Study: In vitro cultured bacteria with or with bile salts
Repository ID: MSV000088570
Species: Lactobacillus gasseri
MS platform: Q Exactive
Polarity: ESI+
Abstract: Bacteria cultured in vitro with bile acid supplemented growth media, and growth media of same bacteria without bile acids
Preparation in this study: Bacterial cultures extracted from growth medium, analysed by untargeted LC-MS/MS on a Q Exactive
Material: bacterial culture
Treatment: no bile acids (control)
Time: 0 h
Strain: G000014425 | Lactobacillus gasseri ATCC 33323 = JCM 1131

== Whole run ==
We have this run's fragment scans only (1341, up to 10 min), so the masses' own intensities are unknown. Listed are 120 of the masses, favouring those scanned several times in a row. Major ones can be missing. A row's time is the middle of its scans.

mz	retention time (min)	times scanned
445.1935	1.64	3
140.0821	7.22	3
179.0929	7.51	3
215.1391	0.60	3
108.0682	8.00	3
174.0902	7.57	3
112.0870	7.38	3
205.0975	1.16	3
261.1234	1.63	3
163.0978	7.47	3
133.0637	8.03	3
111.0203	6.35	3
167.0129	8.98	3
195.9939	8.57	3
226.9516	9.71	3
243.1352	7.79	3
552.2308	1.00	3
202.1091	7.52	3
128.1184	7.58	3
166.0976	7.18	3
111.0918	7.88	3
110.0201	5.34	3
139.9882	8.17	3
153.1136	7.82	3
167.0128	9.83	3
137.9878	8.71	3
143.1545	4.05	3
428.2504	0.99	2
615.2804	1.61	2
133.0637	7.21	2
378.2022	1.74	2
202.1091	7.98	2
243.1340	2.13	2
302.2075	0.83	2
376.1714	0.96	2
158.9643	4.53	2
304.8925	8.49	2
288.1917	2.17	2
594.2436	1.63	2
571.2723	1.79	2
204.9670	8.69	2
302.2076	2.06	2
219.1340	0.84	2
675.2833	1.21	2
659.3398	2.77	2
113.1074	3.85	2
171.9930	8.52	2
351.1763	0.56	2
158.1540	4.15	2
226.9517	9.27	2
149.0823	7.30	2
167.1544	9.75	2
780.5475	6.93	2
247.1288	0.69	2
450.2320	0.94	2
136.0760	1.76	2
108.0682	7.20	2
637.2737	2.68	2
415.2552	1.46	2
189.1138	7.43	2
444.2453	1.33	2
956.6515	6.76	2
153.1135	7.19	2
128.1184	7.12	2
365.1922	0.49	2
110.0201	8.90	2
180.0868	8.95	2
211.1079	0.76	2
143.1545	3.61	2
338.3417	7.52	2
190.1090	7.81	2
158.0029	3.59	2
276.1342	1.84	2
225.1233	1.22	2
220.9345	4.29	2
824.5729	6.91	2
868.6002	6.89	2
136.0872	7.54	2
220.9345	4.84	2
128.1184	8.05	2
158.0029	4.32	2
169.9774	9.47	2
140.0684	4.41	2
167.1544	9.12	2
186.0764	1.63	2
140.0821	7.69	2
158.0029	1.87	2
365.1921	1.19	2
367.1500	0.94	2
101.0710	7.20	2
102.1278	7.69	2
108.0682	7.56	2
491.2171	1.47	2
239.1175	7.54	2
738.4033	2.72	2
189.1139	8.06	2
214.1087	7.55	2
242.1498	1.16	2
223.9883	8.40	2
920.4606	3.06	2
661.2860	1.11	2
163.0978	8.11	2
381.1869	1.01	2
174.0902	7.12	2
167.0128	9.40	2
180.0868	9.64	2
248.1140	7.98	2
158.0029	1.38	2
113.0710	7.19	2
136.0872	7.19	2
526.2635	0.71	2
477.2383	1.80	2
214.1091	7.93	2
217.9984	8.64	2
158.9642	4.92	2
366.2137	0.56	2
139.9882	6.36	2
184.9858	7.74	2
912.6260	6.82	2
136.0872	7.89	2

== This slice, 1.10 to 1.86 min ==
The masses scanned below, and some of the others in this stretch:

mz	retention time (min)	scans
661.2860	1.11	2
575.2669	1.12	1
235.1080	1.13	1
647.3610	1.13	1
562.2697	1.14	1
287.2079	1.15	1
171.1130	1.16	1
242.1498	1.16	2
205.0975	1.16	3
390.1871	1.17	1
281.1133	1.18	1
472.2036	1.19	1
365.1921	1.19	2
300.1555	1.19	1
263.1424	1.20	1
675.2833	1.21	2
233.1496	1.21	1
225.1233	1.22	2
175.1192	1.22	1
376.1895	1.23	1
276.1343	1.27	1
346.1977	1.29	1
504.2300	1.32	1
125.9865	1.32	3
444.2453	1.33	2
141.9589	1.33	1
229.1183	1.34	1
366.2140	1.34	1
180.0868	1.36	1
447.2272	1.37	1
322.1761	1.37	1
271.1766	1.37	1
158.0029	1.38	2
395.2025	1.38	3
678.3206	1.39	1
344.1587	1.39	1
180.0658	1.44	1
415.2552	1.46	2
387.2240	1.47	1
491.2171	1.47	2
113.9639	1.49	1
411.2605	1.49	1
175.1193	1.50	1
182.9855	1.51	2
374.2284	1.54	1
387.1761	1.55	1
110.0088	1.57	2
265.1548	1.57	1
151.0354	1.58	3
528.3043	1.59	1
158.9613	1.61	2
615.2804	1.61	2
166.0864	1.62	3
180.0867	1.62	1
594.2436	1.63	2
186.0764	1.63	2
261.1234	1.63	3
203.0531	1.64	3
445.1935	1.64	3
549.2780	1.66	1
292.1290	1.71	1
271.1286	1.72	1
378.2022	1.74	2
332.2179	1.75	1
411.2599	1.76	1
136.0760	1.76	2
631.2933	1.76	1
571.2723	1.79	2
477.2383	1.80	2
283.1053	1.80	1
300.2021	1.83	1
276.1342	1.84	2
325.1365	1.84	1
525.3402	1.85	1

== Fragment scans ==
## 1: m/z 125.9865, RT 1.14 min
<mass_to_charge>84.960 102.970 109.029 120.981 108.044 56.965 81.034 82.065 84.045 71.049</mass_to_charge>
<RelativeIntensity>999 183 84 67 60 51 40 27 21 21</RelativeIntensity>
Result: Reads as calcium adduct ion (CaC3H4NO2+). Estimated probability 0.65.

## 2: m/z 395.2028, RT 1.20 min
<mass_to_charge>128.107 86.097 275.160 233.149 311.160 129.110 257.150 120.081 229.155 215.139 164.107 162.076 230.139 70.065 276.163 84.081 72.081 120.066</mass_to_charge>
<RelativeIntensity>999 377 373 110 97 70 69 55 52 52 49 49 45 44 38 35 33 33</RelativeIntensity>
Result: Best ion formula, uncertain: C16H31N2O9+. Estimated probability 0.64.
Assigned peaks: 70.065 C4H8N+ | 86.097 C5H12N+ | 120.081 C8H10N+ | 128.107 C7H14NO+ | 162.076 C6H12NO4+ | 164.107 C10H14NO+ | 215.139 C10H19N2O3+ | 229.155 C11H21N2O3+ | 230.139 C11H20NO4+ | 233.149 C10H21N2O4+ | 257.150 C12H21N2O4+ | 275.160 C12H23N2O5+ | 311.160 C15H23N2O5+

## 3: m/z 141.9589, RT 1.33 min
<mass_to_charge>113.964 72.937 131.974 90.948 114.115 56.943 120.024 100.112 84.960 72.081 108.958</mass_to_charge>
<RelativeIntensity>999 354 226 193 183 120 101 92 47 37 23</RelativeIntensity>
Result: Likely inorganic or metal-containing ion. Estimated probability 0.80.

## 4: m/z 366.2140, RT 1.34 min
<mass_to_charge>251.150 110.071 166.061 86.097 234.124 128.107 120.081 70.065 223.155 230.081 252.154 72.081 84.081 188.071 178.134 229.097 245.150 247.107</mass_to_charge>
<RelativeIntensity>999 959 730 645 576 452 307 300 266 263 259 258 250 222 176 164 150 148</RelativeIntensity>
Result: Likely formula C17H27N5O4 ([M+H]+, ion C17H28N5O4+). Estimated probability 0.96.
Candidates for C17H27N5O4 [M+H]+, with the chance of each: CC(C)CC(N)C(=O)NC(Cc1cnc[nH]1)C(=O)N1CCCC1C(=O)O (0.13) | CCC(C)C(N)C(=O)NC(Cc1cnc[nH]1)C(=O)N1CCCC1C(=O)O (0.09) | none of these (0.78)
Assigned peaks: 70.065 C4H8N+ | 72.081 C4H10N+ | 84.081 C5H10N+ | 86.097 C5H12N+ | 110.071 C5H8N3+ | 120.081 C8H10N+ | 128.107 C7H14NO+ | 166.061 C7H8N3O2+ | 178.134 C10H16N3+ | 188.071 C11H10NO2+ | 223.155 C11H19N4O+ | 234.124 C12H16N3O2+ | 245.150 C11H21N2O4+ | 247.107 C13H15N2O3+ | 251.150 C12H19N4O2+

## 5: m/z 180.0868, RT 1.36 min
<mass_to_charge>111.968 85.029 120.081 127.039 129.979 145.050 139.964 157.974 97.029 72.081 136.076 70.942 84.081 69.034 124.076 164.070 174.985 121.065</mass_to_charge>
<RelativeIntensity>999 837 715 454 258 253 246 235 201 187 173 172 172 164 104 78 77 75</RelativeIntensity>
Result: Best ion formula, uncertain: C6H14NO5+. Much of the strong signal is not assigned to this ion.

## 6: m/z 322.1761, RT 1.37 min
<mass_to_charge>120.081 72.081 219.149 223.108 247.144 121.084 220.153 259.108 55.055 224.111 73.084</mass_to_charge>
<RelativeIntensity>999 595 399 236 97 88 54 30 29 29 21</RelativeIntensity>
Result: Likely Val-Phe-Gly, CC(C)C(N)C(=O)NC(Cc1ccccc1)C(=O)NCC(=O)O or a close isomer (C16H23N3O4, [M+H]+). Estimated probability 0.73. Class: Polypeptides.
Assigned peaks: 72.081 C4H10N+ | 120.081 C8H10N+ | 219.149 C13H19N2O+ | 223.108 C11H15N2O3+ | 247.144 C14H19N2O2+

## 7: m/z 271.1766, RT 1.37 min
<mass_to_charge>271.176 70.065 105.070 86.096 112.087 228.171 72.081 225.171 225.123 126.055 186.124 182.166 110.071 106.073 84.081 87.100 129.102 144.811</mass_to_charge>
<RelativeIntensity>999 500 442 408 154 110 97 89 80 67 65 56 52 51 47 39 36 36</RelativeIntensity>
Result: Likely formula C12H22N4O3 ([M+H]+, ion C12H23N4O3+). Estimated probability 0.81.
Assigned peaks: 70.065 C4H8N+ | 72.081 C4H10N+ | 84.081 C5H10N+ | 86.096 C5H12N+ | 105.070 C8H9+ | 110.071 C5H8N3+ | 112.087 C5H10N3+ | 126.055 C6H8NO2+ | 129.102 C6H13N2O+ | 182.166 C10H20N3+ | 186.124 C8H16N3O2+ | 225.123 C11H17N2O3+ | 225.171 C11H21N4O+ | 228.171 C11H22N3O2+ | 271.176 C12H23N4O3+ (precursor)

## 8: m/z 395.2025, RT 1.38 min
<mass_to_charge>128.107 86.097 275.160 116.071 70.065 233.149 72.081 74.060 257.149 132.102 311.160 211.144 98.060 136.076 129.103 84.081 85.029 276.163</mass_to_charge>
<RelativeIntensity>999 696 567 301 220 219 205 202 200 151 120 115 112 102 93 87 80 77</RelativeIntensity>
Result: Best ion formula, uncertain: C16H31N2O9+. Estimated probability 0.64.
Assigned peaks: 70.065 C4H8N+ | 72.081 C4H10N+ | 74.060 C3H8NO+ | 84.081 C5H10N+ | 85.029 C4H5O2+ | 86.097 C5H12N+ | 98.060 C5H8NO+ | 116.071 C5H10NO2+ | 128.107 C7H14NO+ | 129.103 C6H13N2O+ | 132.102 C6H14NO2+ | 136.076 C8H10NO+ | 211.144 C11H19N2O2+ | 233.149 C10H21N2O4+ | 257.149 C12H21N2O4+ | 275.160 C12H23N2O5+ | 311.160 C15H23N2O5+

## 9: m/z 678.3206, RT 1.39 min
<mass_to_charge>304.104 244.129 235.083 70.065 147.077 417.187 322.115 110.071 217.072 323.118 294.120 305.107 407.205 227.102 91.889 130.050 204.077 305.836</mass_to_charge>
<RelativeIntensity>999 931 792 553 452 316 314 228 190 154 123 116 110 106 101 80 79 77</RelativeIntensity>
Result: Best ion formula, uncertain: C29H44N9O10+. Estimated probability 0.85. Class: Polypeptides.
Assigned peaks: 70.065 C4H8N+ | 110.071 C5H8N3+ | 130.050 C5H8NO3+ | 147.077 C5H11N2O3+ | 204.077 C10H10N3O2+ | 217.072 C10H9N4O2+ | 227.102 C10H15N2O4+ | 235.083 C10H11N4O3+ | 244.129 C10H18N3O4+ | 294.120 C12H16N5O4+ | 304.104 C13H14N5O4+ | 407.205 C18H27N6O5+ | 417.187 C18H29N2O9+

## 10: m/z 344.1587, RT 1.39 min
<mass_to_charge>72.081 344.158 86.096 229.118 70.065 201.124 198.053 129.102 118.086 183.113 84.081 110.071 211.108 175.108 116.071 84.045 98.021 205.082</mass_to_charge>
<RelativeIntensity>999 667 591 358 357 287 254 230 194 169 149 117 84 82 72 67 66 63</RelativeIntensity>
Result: Appears at about the same time as scan 6, and the two masses fit one molecule, C16H23N3O4, as [M+H]+ there and [M+Na]+ here. [M+Na]+ of C16H23N3O4; a weak lead is Val-Phe-Gly, CC(C)C(N)C(=O)NC(Cc1ccccc1)C(=O)NCC(=O)O or something close to it. Estimated probability 0.66. Class: Polypeptides. This ion alone may not settle the call.
Assigned peaks: 70.065 C4H8N+ | 72.081 C4H10N+ | 84.045 C4H6NO+ | 84.081 C5H10N+ | 86.096 C5H12N+ | 98.021 C2H5NNaO2+ | 110.071 C5H8N3+ | 116.071 C5H10NO2+ | 118.086 C5H12NO2+ | 129.102 C6H13N2O+ | 175.108 C7H15N2O3+ | 183.113 C9H15N2O2+ | 198.053 C10H9NNaO2+ | 201.124 C9H17N2O3+ | 211.108 C10H15N2O3+ | 229.118 C10H17N2O4+ | 344.158 C16H23N3NaO4+ (precursor)

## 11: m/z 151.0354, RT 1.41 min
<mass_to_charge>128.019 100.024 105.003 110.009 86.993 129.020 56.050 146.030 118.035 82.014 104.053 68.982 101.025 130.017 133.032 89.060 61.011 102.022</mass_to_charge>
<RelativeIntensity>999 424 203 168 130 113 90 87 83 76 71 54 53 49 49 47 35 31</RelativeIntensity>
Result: Reads as magnesium adduct ion (MgC5H7N2O2+). Estimated probability 0.79.

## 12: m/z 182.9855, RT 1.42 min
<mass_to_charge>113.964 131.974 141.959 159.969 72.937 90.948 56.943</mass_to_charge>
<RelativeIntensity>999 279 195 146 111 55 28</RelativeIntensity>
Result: Likely inorganic or metal-containing ion. Estimated probability 0.80.

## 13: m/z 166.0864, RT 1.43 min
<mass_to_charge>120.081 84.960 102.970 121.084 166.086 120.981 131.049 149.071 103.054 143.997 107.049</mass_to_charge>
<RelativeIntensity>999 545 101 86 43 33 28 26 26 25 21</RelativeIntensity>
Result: Tentatively Phenylalanine, NC(Cc1ccccc1)C(=O)O (C9H11NO2, [M+H]+). Estimated probability 0.50.
Candidates for C9H11NO2 [M+H]+, with the chance of each: Phenylalanine, NC(Cc1ccccc1)C(=O)O (0.50) | none of these (0.50)
Assigned peaks: 120.081 C8H10N+ | 166.086 C9H12NO2+ (precursor)

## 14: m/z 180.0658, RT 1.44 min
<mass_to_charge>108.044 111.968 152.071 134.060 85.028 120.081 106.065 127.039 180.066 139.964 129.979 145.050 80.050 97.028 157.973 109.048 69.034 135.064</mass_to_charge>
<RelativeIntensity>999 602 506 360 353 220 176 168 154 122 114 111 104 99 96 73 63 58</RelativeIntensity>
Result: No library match. No formula scored well. Losses from the precursor: CO to 152.071, CH2O2 to 134.060, C2H2O3 to 106.065. Small ions: 152.071 C8H10NO2+, 127.039 C6H7O3+, 120.081 C8H10N+, 108.044 C6H6NO+, 106.065 C7H8N+, 97.028 C5H5O2+, 85.028 C4H5O2+, 80.050 C5H6N+, 69.034 C4H5O+.

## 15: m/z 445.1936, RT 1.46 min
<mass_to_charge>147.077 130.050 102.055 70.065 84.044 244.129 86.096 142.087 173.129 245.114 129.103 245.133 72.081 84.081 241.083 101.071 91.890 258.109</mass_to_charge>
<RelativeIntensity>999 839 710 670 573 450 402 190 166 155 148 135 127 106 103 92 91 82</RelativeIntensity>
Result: Best ion formula, uncertain: C18H29N4O9+. Estimated probability 0.59.
Assigned peaks: 70.065 C4H8N+ | 72.081 C4H10N+ | 84.044 C4H6NO+ | 84.081 C5H10N+ | 86.096 C5H12N+ | 101.071 C4H9N2O+ | 102.055 C4H8NO2+ | 129.103 C6H13N2O+ | 130.050 C5H8NO3+ | 142.087 C7H12NO2+ | 147.077 C5H11N2O3+ | 173.129 C8H17N2O2+ | 241.083 C10H13N2O5+ | 244.129 C10H18N3O4+ | 245.114 C10H17N2O5+ | 258.109 C10H16N3O5+

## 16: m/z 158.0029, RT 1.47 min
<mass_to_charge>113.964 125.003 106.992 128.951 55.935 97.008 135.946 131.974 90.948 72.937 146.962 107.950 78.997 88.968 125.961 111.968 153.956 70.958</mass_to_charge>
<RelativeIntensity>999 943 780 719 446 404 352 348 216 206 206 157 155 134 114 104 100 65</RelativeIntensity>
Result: Likely inorganic or metal-containing ion. This scan alone may not settle the call. Estimated probability 0.78.

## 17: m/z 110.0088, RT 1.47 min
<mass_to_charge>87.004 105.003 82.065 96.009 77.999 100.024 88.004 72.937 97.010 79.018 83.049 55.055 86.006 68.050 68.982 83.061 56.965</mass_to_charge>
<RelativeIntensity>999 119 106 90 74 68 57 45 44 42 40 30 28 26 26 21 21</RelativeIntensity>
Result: Reads as magnesium adduct ion (MgC3H4NO2+). Estimated probability 0.94.

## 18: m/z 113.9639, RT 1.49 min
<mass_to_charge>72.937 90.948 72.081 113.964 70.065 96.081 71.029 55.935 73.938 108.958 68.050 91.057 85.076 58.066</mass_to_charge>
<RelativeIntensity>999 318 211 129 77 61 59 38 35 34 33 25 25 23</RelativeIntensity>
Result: Reads as iron adduct ion (FeC2H4NO+). Estimated probability 0.97.

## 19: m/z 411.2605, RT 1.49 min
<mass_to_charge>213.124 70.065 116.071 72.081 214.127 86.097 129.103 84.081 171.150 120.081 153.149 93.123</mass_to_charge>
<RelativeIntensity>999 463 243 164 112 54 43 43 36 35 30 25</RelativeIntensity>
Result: Likely CC(C)C(N)C(=O)NC(C(=O)N1CCCC1C(=O)N1CCCC1C(=O)O)C(C)C or a close isomer (C20H34N4O5, [M+H]+). Estimated probability 0.75. Class: Polypeptides.
Assigned peaks: 70.065 C4H8N+ | 72.081 C4H10N+ | 84.081 C5H10N+ | 86.097 C5H12N+ | 116.071 C5H10NO2+ | 129.103 C6H13N2O+ | 213.124 C10H17N2O3+

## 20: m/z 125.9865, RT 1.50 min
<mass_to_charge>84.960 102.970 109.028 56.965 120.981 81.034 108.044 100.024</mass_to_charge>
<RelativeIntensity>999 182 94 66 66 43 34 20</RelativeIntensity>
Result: Reads as calcium adduct ion (CaC3H4NO2+). Estimated probability 0.65.

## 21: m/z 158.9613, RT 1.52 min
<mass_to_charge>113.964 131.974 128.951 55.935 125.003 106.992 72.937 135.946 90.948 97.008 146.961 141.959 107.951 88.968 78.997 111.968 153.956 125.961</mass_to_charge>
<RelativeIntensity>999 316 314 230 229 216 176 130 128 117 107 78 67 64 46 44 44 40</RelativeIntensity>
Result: Likely salt cluster ion. Estimated probability 0.80.

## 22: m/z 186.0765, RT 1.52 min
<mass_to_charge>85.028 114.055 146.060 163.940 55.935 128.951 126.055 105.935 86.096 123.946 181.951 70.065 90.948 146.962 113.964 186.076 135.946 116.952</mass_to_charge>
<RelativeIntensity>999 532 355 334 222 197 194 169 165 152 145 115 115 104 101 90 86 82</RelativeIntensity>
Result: Best ion formula, uncertain: C8H12NO4+. This spectrum alone may not be enough to confirm it. Estimated probability 0.82.
Assigned peaks: 70.065 C4H8N+ | 85.028 C4H5O2+ | 86.096 C5H12N+ | 114.055 C5H8NO2+ | 126.055 C6H8NO2+ | 186.076 C8H12NO4+ (precursor)

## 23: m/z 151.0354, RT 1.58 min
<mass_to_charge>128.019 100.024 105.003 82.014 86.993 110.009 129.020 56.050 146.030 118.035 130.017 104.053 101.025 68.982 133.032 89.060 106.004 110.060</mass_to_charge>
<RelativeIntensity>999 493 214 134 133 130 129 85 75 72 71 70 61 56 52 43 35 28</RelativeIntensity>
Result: Reads as magnesium adduct ion (MgC5H7N2O2+). Estimated probability 0.79.

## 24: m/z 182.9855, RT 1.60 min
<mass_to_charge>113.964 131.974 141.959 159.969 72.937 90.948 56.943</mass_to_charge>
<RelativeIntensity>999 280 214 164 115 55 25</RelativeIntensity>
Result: Likely inorganic or metal-containing ion. Estimated probability 0.80.

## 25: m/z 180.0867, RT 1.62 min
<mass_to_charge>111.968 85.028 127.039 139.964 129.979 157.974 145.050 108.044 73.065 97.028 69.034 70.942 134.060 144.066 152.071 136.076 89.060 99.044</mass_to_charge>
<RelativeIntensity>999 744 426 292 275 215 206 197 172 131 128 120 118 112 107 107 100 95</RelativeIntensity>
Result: Likely formula C6H10O5 ([M+NH4]+, ion C6H14NO5+).

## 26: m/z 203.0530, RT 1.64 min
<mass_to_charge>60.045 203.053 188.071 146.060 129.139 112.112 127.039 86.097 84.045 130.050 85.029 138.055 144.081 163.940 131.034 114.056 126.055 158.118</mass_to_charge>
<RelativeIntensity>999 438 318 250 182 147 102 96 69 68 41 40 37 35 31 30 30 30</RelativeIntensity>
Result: Best ion formula, uncertain: C6H12NaO6+. This spectrum alone may not be enough to confirm it. Much of the strong signal is not assigned to this ion.

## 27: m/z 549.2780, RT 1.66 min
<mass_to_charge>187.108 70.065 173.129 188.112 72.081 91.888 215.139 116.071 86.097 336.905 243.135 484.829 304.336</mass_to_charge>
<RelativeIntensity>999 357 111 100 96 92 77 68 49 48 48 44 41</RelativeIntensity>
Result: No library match. Candidate ion formulas, none certain: C26H42N2NaO9+, score 0.37. Small ions: 173.129 C8H17N2O2+, 116.071 C5H10NO2+, 72.081 C4H10N+, 70.065 C4H8N+.

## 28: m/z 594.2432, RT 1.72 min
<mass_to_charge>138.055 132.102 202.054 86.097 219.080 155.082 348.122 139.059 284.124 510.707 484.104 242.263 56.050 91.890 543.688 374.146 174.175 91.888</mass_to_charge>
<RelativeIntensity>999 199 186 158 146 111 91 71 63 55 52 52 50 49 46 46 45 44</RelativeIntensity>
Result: Best ion formula, uncertain: C23H40N5O11S+. Estimated probability 0.50.
Assigned peaks: 56.050 C3H6N+ | 86.097 C5H12N+ | 132.102 C6H14NO2+ | 138.055 C7H8NO2+ | 155.082 C7H11N2O2+ | 202.054 C8H12NO3S+ | 284.124 C12H18N3O5+ | 348.122 C13H22N3O6S+ | 374.146 C16H24NO9+

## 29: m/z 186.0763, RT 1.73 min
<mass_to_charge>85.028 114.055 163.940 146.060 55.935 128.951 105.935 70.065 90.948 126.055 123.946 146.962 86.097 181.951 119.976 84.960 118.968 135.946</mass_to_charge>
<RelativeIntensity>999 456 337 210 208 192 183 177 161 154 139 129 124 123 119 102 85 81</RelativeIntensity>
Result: Best ion formula, uncertain: C8H12NO4+. This ion alone may not settle the call. Estimated probability 0.86.
Assigned peaks: 70.065 C4H8N+ | 85.028 C4H5O2+ | 86.097 C5H12N+ | 114.055 C5H8NO2+ | 126.055 C6H8NO2+

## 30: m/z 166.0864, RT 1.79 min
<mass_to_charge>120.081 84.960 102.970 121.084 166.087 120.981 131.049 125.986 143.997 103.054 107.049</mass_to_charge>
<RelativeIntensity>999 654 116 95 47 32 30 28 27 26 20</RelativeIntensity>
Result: Tentatively Phenylalanine, NC(Cc1ccccc1)C(=O)O (C9H11NO2, [M+H]+). Estimated probability 0.50.
Candidates for C9H11NO2 [M+H]+, with the chance of each: Phenylalanine, NC(Cc1ccccc1)C(=O)O (0.50) | none of these (0.50)
Assigned peaks: 120.081 C8H10N+ | 166.087 C9H12NO2+ (precursor)

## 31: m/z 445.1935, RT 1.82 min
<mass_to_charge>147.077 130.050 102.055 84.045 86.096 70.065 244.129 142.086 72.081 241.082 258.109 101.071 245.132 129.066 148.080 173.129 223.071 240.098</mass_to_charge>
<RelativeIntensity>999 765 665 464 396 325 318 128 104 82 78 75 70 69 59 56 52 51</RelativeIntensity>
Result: Best ion formula, uncertain: C18H29N4O9+. Estimated probability 0.59.
Assigned peaks: 70.065 C4H8N+ | 72.081 C4H10N+ | 84.045 C4H6NO+ | 86.096 C5H12N+ | 101.071 C4H9N2O+ | 102.055 C4H8NO2+ | 129.066 C5H9N2O2+ | 130.050 C5H8NO3+ | 142.086 C7H12NO2+ | 147.077 C5H11N2O3+ | 173.129 C8H17N2O2+ | 223.071 C10H11N2O4+ | 240.098 C10H14N3O4+ | 241.082 C10H13N2O5+ | 244.129 C10H18N3O4+ | 258.109 C10H16N3O5+

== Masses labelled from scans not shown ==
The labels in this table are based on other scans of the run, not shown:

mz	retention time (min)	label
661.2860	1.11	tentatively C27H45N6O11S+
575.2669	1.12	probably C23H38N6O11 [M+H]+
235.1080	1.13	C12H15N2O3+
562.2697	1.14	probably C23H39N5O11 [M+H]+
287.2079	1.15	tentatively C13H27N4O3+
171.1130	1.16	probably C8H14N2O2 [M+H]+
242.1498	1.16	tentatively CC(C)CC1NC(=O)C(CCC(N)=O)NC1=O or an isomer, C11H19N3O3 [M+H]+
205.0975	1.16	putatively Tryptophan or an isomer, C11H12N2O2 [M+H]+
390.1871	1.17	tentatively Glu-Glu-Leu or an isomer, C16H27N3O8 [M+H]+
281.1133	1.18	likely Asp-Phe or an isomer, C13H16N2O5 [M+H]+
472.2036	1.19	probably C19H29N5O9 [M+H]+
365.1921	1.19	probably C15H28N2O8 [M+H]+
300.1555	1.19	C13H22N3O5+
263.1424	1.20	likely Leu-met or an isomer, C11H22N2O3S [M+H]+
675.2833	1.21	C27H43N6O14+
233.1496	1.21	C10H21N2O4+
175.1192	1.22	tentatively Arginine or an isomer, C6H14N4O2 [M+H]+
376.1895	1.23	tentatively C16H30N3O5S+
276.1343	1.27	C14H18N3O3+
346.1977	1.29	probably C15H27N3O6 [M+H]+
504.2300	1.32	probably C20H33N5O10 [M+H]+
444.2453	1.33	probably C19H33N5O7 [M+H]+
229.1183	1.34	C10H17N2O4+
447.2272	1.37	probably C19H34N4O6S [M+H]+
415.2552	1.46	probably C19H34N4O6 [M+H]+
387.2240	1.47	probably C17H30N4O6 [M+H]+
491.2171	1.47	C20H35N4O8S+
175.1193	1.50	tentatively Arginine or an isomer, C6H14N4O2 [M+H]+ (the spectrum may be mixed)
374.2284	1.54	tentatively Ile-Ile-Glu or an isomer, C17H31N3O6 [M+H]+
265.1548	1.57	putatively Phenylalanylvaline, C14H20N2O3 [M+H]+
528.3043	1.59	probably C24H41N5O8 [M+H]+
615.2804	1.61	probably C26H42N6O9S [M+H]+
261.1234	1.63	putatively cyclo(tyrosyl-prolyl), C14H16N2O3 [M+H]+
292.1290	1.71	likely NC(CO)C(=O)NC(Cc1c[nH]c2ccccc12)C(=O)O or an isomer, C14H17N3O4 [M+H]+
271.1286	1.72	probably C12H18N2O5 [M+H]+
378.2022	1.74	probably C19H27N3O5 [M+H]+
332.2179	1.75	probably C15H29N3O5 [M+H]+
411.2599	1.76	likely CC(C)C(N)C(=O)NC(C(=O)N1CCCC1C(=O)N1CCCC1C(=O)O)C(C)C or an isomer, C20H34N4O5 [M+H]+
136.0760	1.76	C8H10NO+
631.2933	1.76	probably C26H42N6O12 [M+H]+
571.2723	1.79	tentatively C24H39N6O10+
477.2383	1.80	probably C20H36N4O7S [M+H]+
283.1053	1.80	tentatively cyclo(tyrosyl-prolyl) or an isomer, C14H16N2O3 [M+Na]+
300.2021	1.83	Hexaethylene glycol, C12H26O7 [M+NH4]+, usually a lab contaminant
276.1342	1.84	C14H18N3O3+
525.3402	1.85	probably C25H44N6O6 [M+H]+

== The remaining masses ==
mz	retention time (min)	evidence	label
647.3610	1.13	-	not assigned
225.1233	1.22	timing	probably [M+H-NH3]+ of the molecule that gives 242.1498 (tentatively CC(C)CC1NC(=O)C(CCC(N)=O)NC1=O or an isomer)
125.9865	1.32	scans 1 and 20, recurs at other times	probably a calcium adduct ion (perhaps background, or a peak's tail)
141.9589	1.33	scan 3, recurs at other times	probably an inorganic or metal-containing ion (perhaps background, or a peak's tail)
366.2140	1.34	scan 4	probably C17H27N5O4 [M+H]+
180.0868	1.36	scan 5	tentatively C6H14NO5+ (the spectrum may be mixed)
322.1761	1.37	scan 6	likely Val-Phe-Gly or an isomer, C16H23N3O4 [M+H]+
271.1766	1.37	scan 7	probably C12H22N4O3 [M+H]+
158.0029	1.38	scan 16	probably an inorganic or metal-containing ion
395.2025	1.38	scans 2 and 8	tentatively C16H31N2O9+
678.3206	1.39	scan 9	tentatively C29H44N9O10+
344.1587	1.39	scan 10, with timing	probably [M+Na]+ of the molecule that gives 322.1761 (likely Val-Phe-Gly or an isomer)
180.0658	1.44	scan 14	not assigned
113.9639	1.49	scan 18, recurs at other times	probably an iron adduct ion (perhaps background, or a peak's tail)
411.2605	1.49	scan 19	likely CC(C)C(N)C(=O)NC(C(=O)N1CCCC1C(=O)N1CCCC1C(=O)O)C(C)C or an isomer, C20H34N4O5 [M+H]+
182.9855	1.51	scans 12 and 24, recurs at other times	probably an inorganic or metal-containing ion (perhaps background, or a peak's tail)
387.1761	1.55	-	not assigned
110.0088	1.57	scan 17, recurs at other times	probably a magnesium adduct ion (perhaps background, or a peak's tail)
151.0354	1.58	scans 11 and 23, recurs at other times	probably a magnesium adduct ion (perhaps background, or a peak's tail)
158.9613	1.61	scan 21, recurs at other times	probably a salt cluster ion (perhaps background, or a peak's tail)
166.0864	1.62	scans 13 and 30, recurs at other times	tentatively Phenylalanine, C9H11NO2 [M+H]+ (perhaps background, or a peak's tail)
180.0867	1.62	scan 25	probably C6H10O5 [M+NH4]+
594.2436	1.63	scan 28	tentatively C23H40N5O11S+
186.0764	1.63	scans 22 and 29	tentatively C8H12NO4+
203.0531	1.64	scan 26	tentatively C6H12NaO6+ (the spectrum may be mixed)
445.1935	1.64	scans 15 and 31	tentatively C18H29N4O9+
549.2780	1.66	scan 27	not assigned
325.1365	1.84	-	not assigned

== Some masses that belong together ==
- At 1.16 min, 2 masses probably come from one molecule, tentatively CC(C)CC1NC(=O)C(CCC(N)=O)NC1=O or an isomer (C11H19N3O3): 242.1498 [M+H]+ and 225.1233 [M+H-NH3]+.
- At 1.37 min, 2 masses probably come from one molecule, likely Val-Phe-Gly or an isomer (C16H23N3O4): 322.1761 [M+H]+ and 344.1587 [M+Na]+.